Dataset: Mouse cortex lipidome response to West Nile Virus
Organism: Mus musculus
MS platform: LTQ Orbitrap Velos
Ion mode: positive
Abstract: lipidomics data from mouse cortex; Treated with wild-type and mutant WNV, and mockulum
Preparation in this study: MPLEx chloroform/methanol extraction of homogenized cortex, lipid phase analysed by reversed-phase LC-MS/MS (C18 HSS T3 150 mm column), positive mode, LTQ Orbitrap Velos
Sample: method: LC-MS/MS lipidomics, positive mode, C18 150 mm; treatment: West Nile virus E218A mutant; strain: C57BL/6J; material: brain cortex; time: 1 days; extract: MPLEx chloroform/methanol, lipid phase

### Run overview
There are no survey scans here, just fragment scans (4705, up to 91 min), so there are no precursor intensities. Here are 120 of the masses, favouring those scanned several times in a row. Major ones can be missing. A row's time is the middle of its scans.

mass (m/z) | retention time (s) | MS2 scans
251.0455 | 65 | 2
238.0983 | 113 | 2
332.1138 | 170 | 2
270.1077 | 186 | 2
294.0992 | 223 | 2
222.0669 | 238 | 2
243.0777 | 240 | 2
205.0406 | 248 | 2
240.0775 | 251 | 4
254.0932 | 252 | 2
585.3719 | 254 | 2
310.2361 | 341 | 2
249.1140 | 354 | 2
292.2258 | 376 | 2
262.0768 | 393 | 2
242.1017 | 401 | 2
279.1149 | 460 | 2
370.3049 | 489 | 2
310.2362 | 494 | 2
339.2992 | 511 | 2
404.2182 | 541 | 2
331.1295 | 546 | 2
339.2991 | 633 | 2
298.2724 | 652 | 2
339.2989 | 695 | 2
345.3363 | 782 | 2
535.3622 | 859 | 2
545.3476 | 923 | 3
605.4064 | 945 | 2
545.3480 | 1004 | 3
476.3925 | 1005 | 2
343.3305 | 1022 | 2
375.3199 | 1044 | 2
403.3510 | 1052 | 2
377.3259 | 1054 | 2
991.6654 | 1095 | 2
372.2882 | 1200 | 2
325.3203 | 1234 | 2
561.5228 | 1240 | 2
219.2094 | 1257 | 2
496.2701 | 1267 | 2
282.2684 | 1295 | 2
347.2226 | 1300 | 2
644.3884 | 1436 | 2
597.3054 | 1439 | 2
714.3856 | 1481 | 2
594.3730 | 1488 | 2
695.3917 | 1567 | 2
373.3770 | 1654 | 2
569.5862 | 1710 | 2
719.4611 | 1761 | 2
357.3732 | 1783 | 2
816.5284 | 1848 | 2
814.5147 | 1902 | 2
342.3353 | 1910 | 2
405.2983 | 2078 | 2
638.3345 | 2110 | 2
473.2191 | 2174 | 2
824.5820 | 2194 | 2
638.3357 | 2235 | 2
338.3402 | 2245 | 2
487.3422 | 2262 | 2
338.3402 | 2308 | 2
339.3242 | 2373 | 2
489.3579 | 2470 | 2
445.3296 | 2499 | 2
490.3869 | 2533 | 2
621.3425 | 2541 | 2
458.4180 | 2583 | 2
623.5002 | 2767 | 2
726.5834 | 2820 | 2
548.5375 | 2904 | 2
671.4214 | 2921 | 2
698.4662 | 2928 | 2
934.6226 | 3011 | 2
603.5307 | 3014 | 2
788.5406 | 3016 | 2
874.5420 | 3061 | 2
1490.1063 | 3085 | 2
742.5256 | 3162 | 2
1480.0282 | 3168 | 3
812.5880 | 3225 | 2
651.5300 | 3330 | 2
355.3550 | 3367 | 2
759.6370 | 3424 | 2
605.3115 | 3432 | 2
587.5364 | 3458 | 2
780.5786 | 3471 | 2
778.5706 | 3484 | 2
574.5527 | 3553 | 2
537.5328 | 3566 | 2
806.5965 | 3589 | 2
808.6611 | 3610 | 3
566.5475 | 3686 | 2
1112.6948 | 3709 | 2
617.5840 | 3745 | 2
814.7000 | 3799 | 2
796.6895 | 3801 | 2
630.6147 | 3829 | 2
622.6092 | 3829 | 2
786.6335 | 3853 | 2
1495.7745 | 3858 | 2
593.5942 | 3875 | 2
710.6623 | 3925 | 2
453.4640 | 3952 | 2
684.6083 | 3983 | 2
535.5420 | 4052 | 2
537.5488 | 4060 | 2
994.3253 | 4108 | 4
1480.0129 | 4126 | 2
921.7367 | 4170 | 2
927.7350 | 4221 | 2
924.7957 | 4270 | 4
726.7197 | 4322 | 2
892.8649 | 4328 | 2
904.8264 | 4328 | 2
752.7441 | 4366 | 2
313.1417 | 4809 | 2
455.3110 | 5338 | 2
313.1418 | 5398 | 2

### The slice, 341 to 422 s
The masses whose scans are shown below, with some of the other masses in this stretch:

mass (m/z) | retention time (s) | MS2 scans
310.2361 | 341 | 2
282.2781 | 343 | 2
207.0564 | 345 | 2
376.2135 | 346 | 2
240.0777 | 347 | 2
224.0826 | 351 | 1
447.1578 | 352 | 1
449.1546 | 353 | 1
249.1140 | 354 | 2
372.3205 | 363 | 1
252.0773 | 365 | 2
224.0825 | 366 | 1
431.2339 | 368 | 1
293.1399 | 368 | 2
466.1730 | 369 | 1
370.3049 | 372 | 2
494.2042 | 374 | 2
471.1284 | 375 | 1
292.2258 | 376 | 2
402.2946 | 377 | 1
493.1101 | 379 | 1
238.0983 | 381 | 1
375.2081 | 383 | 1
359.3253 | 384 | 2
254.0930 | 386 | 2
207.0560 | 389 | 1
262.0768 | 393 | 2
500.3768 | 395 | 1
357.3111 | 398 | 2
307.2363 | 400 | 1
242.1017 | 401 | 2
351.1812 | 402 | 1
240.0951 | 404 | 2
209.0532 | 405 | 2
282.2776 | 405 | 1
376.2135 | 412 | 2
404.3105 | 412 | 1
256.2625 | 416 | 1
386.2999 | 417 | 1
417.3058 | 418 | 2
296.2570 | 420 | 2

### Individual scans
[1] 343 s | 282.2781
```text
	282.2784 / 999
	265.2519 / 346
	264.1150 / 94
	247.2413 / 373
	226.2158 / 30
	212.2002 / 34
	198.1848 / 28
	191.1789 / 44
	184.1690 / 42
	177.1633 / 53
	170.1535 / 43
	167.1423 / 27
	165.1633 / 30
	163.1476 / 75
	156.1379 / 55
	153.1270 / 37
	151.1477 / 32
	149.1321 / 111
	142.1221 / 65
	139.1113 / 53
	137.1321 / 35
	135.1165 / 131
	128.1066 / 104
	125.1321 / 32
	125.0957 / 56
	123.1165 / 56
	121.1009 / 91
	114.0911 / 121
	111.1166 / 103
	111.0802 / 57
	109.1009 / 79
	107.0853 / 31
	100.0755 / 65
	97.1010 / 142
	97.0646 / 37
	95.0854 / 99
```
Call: A weak lead: FA 18:1 amide, C18H35NO, [M+H]+. (p = 0.50).
Peaks:
  m/z 95.0854 C7H11+
  m/z 97.0646 C6H9O+
  m/z 97.1010 C7H13+
  m/z 100.0755 C5H10NO+
  m/z 107.0853 C8H11+
  m/z 109.1009 C8H13+
  m/z 111.0802 C7H11O+
  m/z 111.1166 C8H15+
  m/z 114.0911 C6H12NO+
  m/z 121.1009 C9H13+
  m/z 123.1165 C9H15+
  m/z 125.0957 C8H13O+
  m/z 125.1321 C9H17+
  m/z 128.1066 C7H14NO+
  m/z 135.1165 C10H15+
  m/z 137.1321 C10H17+
  m/z 139.1113 C9H15O+
  m/z 142.1221 C8H16NO+
  m/z 149.1321 C11H17+
  m/z 151.1477 C11H19+
  m/z 153.1270 C10H17O+
  m/z 156.1379 C9H18NO+
  m/z 165.1633 C12H21+
  m/z 167.1423 C11H19O+
  m/z 170.1535 C10H20NO+
  m/z 184.1690 C11H22NO+ (C7H14 lost)
  m/z 198.1848 C12H24NO+ (C6H12 lost)
  m/z 212.2002 C13H26NO+ (C5H10 lost)
  m/z 226.2158 C14H28NO+ (C4H8 lost)
  m/z 247.2413 C18H31+ (H2O + NH3 lost)
  m/z 265.2519 C18H33O+ (NH3 lost)
  m/z 282.2784 C18H36NO+ (precursor)

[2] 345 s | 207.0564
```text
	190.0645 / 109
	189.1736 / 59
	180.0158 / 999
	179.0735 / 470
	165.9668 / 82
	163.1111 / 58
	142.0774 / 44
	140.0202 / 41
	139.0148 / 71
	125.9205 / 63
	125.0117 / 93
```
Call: The ion is C12H12ClO+. This scan alone may not settle the call. Much of the strong signal is not assigned to this ion.

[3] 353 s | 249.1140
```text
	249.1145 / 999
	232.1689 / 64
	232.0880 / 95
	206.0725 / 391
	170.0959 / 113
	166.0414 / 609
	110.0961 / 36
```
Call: The ion is C14H18ClN2+. (p = 0.97).
Peaks:
  m/z 110.0961 C7H12N+
  m/z 166.0414 C9H9ClN+ (C5H9N lost)
  m/z 170.0959 C12H12N+ (C2H6ClN lost)
  m/z 206.0725 C12H13ClN+ (C2H5N lost)
  m/z 232.0880 C14H15ClN+ (NH3 lost)
  m/z 249.1145 C14H18ClN2+ (precursor)

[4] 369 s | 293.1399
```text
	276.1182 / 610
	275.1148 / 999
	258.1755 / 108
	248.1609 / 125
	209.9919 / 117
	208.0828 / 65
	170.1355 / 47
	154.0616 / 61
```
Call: The ion is C16H22ClN2O+. This scan alone may not settle the call. Much of the strong signal is not assigned to this ion.

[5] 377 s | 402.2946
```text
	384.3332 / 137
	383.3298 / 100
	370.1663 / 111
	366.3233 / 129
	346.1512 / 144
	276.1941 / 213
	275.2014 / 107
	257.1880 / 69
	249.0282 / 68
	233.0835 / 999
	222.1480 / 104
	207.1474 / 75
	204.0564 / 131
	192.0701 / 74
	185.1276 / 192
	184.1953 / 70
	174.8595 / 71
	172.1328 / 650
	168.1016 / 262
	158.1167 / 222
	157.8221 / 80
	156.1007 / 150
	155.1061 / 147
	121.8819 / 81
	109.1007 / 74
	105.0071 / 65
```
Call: By mass alone: 172.1328 C9H18NO2+, 155.1061 C9H15O2+, 109.1007 C8H13+.

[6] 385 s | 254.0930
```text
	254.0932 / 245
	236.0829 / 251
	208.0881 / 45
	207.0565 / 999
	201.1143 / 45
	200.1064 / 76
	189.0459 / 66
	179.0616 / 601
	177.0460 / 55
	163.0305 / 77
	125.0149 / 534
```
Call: [M+H]+ of C13H16ClNO2; best candidate, uncertain: 2-(2-chlorophenyl)-2-[hydroxy(methyl)amino]cyclohexan-1-one, CN(O)C1(c2ccccc2Cl)CCCCC1=O. (p = 0.56). Likely class: Benzene and substituted derivatives.
Ranked candidates for C13H16ClNO2 [M+H]+:
  56% 2-(2-chlorophenyl)-2-[hydroxy(methyl)amino]cyclohexan-1-one, CN(O)C1(c2ccccc2Cl)CCCCC1=O
  14% Cyclohexanone, 2-(2-chlorophenyl)-6-hydroxy-2-(methylamino), CNC1(c2ccccc2Cl)CCCC(O)C1=O
  30% other
Peaks:
  m/z 125.0149 C7H6Cl+
  m/z 163.0305 C10H8Cl+ (C3H9NO2 lost)
  m/z 177.0460 C11H10Cl+ (C2H7NO2 lost)
  m/z 179.0616 C11H12Cl+ (C2H5NO2 lost)
  m/z 189.0459 C12H10Cl+
  m/z 200.1064 C13H14NO+
  m/z 207.0565 C12H12ClO+ (CH5NO lost)
  m/z 208.0881 C12H15ClN+ (CH2O2 lost)
  m/z 236.0829 C13H15ClNO+ (H2O lost)
  m/z 254.0932 C13H17ClNO2+ (precursor)

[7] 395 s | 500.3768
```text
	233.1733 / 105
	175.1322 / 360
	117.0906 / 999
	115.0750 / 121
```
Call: Likely PPG (8), CC(O)COC(C)COC(C)COC(C)COC(C)COC(C)COC(C)COC(C)CO (C24H50O9, [M+NH4]+). (p = 0.75). Likely class: Organooxygen compounds.
Ranked candidates for C24H50O9 [M+NH4]+:
  75% PPG (8), CC(O)COC(C)COC(C)COC(C)COC(C)COC(C)COC(C)COC(C)CO
  5% OCCCOCCCOCCCOCCCOCCCOCCCOCCCOCCCO
  4% CC(O)COC(C)COC(C)COC(C)COCC(C)OCC(C)OCC(C)OCC(C)O
  16% other
Peaks:
  m/z 115.0750 C6H11O2+
  m/z 117.0906 C6H13O2+
  m/z 175.1322 C9H19O3+
  m/z 233.1733 C12H25O4+

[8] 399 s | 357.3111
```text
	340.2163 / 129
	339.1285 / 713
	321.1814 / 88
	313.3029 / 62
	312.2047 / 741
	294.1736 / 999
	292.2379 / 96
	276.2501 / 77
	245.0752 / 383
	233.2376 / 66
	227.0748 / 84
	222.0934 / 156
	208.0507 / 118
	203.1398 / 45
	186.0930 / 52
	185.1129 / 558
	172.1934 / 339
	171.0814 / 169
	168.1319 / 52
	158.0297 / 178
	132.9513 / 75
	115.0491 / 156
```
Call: Tentative composition C20H41N2O3+. This scan alone may not settle the call. Much of the strong signal is not assigned to this ion.

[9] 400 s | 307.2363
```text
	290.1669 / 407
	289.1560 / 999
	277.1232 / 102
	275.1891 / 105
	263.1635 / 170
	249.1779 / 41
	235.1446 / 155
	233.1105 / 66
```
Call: Tentative composition C18H31N2O2+. Much of the strong signal is not assigned to this ion.

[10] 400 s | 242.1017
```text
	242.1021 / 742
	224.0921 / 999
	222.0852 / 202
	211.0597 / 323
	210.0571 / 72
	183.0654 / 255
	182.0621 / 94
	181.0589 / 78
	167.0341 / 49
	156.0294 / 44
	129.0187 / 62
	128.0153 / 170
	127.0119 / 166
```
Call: Ranked ion formulas (unconfirmed): C11H16NO5+, score 0.85. Top candidate: [M+H]+ of C11H15NO5. Under C11H16NO5+: fragment formulas: 224.0921 C11H14NO4+, 211.0597 C10H11O5+, 183.0654 C9H11O4+, 167.0341 C8H7O4+, 156.0294 C6H6NO4+. Precursor loses H2O to 224.0921, CH5N to 211.0597.

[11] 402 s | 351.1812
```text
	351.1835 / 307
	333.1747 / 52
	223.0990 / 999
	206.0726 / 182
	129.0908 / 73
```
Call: Tentative composition C19H28ClN2O2+. This scan alone may not settle the call. (p = 0.67).
Peaks:
  m/z 129.0908 C7H13O2+
  m/z 206.0726 C12H13ClN+
  m/z 223.0990 C12H16ClN2+
  m/z 351.1835 C19H28ClN2O2+ (precursor)

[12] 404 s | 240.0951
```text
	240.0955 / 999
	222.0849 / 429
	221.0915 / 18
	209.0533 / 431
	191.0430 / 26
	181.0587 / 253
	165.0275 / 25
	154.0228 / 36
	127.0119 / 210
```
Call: Precursor loses H2O to 222.0849, CH5N to 209.0533.

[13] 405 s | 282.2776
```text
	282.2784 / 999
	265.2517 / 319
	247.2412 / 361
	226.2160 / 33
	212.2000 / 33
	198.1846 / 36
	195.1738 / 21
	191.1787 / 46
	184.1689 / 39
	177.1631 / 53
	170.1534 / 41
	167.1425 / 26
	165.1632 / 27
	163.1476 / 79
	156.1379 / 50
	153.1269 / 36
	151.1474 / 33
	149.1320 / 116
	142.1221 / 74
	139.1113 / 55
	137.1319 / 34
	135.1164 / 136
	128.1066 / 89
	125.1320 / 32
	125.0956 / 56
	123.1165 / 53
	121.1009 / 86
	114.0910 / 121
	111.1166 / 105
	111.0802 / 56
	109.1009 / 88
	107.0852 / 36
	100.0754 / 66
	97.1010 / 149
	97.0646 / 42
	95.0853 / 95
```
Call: A weak lead: FA 18:1 amide, C18H35NO, [M+H]+. (p = 0.53).
Peaks:
  m/z 95.0853 C7H11+
  m/z 97.0646 C6H9O+
  m/z 97.1010 C7H13+
  m/z 100.0754 C5H10NO+
  m/z 107.0852 C8H11+
  m/z 109.1009 C8H13+
  m/z 111.0802 C7H11O+
  m/z 111.1166 C8H15+
  m/z 114.0910 C6H12NO+
  m/z 121.1009 C9H13+
  m/z 123.1165 C9H15+
  m/z 125.0956 C8H13O+
  m/z 125.1320 C9H17+
  m/z 128.1066 C7H14NO+
  m/z 135.1164 C10H15+
  m/z 137.1319 C10H17+
  m/z 139.1113 C9H15O+
  m/z 142.1221 C8H16NO+
  m/z 149.1320 C11H17+
  m/z 151.1474 C11H19+
  m/z 153.1269 C10H17O+
  m/z 156.1379 C9H18NO+
  m/z 165.1632 C12H21+
  m/z 167.1425 C11H19O+
  m/z 170.1534 C10H20NO+
  m/z 184.1689 C11H22NO+ (C7H14 lost)
  m/z 195.1738 C13H23O+ (C5H13N lost)
  m/z 198.1846 C12H24NO+ (C6H12 lost)
  m/z 212.2000 C13H26NO+ (C5H10 lost)
  m/z 226.2160 C14H28NO+ (C4H8 lost)
  m/z 247.2412 C18H31+ (H2O + NH3 lost)
  m/z 265.2517 C18H33O+ (NH3 lost)
  m/z 282.2784 C18H36NO+ (precursor)

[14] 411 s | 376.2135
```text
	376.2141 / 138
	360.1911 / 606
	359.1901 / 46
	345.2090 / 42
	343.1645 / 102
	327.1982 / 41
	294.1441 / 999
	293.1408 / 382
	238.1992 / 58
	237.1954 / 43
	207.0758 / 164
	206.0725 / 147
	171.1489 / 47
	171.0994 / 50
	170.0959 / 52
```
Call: Tentative composition C21H31ClN3O+. This scan alone may not settle the call. Much of the strong signal is not assigned to this ion.

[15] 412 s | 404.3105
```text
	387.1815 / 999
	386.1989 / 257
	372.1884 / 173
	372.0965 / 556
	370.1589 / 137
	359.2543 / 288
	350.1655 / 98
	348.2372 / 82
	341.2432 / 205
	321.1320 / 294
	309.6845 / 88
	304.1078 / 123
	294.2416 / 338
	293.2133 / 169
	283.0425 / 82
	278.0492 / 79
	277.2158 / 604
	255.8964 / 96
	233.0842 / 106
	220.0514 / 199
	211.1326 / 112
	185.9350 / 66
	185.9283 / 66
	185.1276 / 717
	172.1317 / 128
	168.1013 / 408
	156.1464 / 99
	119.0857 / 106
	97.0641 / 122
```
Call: Precursor loses C2H7N to 359.2543. By mass alone: 119.0857 C9H11+.

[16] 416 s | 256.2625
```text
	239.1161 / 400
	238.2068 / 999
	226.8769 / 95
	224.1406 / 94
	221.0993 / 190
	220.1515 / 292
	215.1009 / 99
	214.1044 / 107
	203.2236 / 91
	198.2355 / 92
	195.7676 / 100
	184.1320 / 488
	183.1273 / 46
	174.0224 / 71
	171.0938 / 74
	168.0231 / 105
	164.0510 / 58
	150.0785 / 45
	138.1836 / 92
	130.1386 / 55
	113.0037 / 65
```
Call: Tentative composition C16H34NO+. This scan alone may not settle the call. Much of the strong signal is not assigned to this ion.

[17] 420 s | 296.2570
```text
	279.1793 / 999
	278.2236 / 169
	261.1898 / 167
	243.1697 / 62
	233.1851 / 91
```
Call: The ion is C18H34NO2+. This scan alone may not settle the call. Much of the strong signal is not assigned to this ion.

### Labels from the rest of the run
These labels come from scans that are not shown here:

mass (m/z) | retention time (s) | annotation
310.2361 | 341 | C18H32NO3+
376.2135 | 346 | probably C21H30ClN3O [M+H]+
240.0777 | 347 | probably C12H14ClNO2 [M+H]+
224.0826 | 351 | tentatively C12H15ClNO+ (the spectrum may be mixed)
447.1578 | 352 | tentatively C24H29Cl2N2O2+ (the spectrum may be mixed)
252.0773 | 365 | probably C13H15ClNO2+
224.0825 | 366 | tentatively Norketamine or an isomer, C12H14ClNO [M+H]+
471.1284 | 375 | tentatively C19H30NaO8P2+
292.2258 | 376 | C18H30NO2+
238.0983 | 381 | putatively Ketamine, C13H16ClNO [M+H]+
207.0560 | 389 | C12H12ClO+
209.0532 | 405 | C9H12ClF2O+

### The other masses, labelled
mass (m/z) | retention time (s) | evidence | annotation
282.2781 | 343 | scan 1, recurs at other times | tentatively FA 18:1 amide, C18H35NO [M+H]+, usually a lab contaminant (perhaps background, or a peak's tail)
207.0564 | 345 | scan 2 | probably C12H12ClO+ (the spectrum may be mixed)
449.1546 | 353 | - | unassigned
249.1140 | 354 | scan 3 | C14H18ClN2+
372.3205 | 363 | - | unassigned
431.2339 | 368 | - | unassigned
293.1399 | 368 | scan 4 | probably C16H22ClN2O+ (the spectrum may be mixed)
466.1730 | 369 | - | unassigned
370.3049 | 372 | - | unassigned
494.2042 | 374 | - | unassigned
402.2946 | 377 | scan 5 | unassigned
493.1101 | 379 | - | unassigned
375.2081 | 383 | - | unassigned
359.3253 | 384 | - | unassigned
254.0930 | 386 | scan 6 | tentatively 2-(2-chlorophenyl)-2-[hydroxy(methyl)amino]cyclohexan-1-one, C13H16ClNO2 [M+H]+
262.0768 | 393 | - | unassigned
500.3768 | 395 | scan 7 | likely PPG (8), C24H50O9 [M+NH4]+, usually a lab contaminant
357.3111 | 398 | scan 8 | tentatively C20H41N2O3+ (the spectrum may be mixed)
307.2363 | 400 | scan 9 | tentatively C18H31N2O2+ (the spectrum may be mixed)
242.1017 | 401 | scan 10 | unassigned
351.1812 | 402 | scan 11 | tentatively C19H28ClN2O2+
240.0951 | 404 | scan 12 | unassigned
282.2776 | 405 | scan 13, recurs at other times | tentatively FA 18:1 amide, C18H35NO [M+H]+, usually a lab contaminant (perhaps background, or a peak's tail)
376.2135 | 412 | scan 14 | tentatively C21H31ClN3O+ (the spectrum may be mixed)
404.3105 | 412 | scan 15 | unassigned
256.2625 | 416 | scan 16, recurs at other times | tentatively C16H34NO+ (the spectrum may be mixed) (perhaps background, or a peak's tail)
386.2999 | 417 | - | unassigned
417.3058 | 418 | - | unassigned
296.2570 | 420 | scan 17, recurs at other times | probably C18H34NO2+ (the spectrum may be mixed) (perhaps background, or a peak's tail)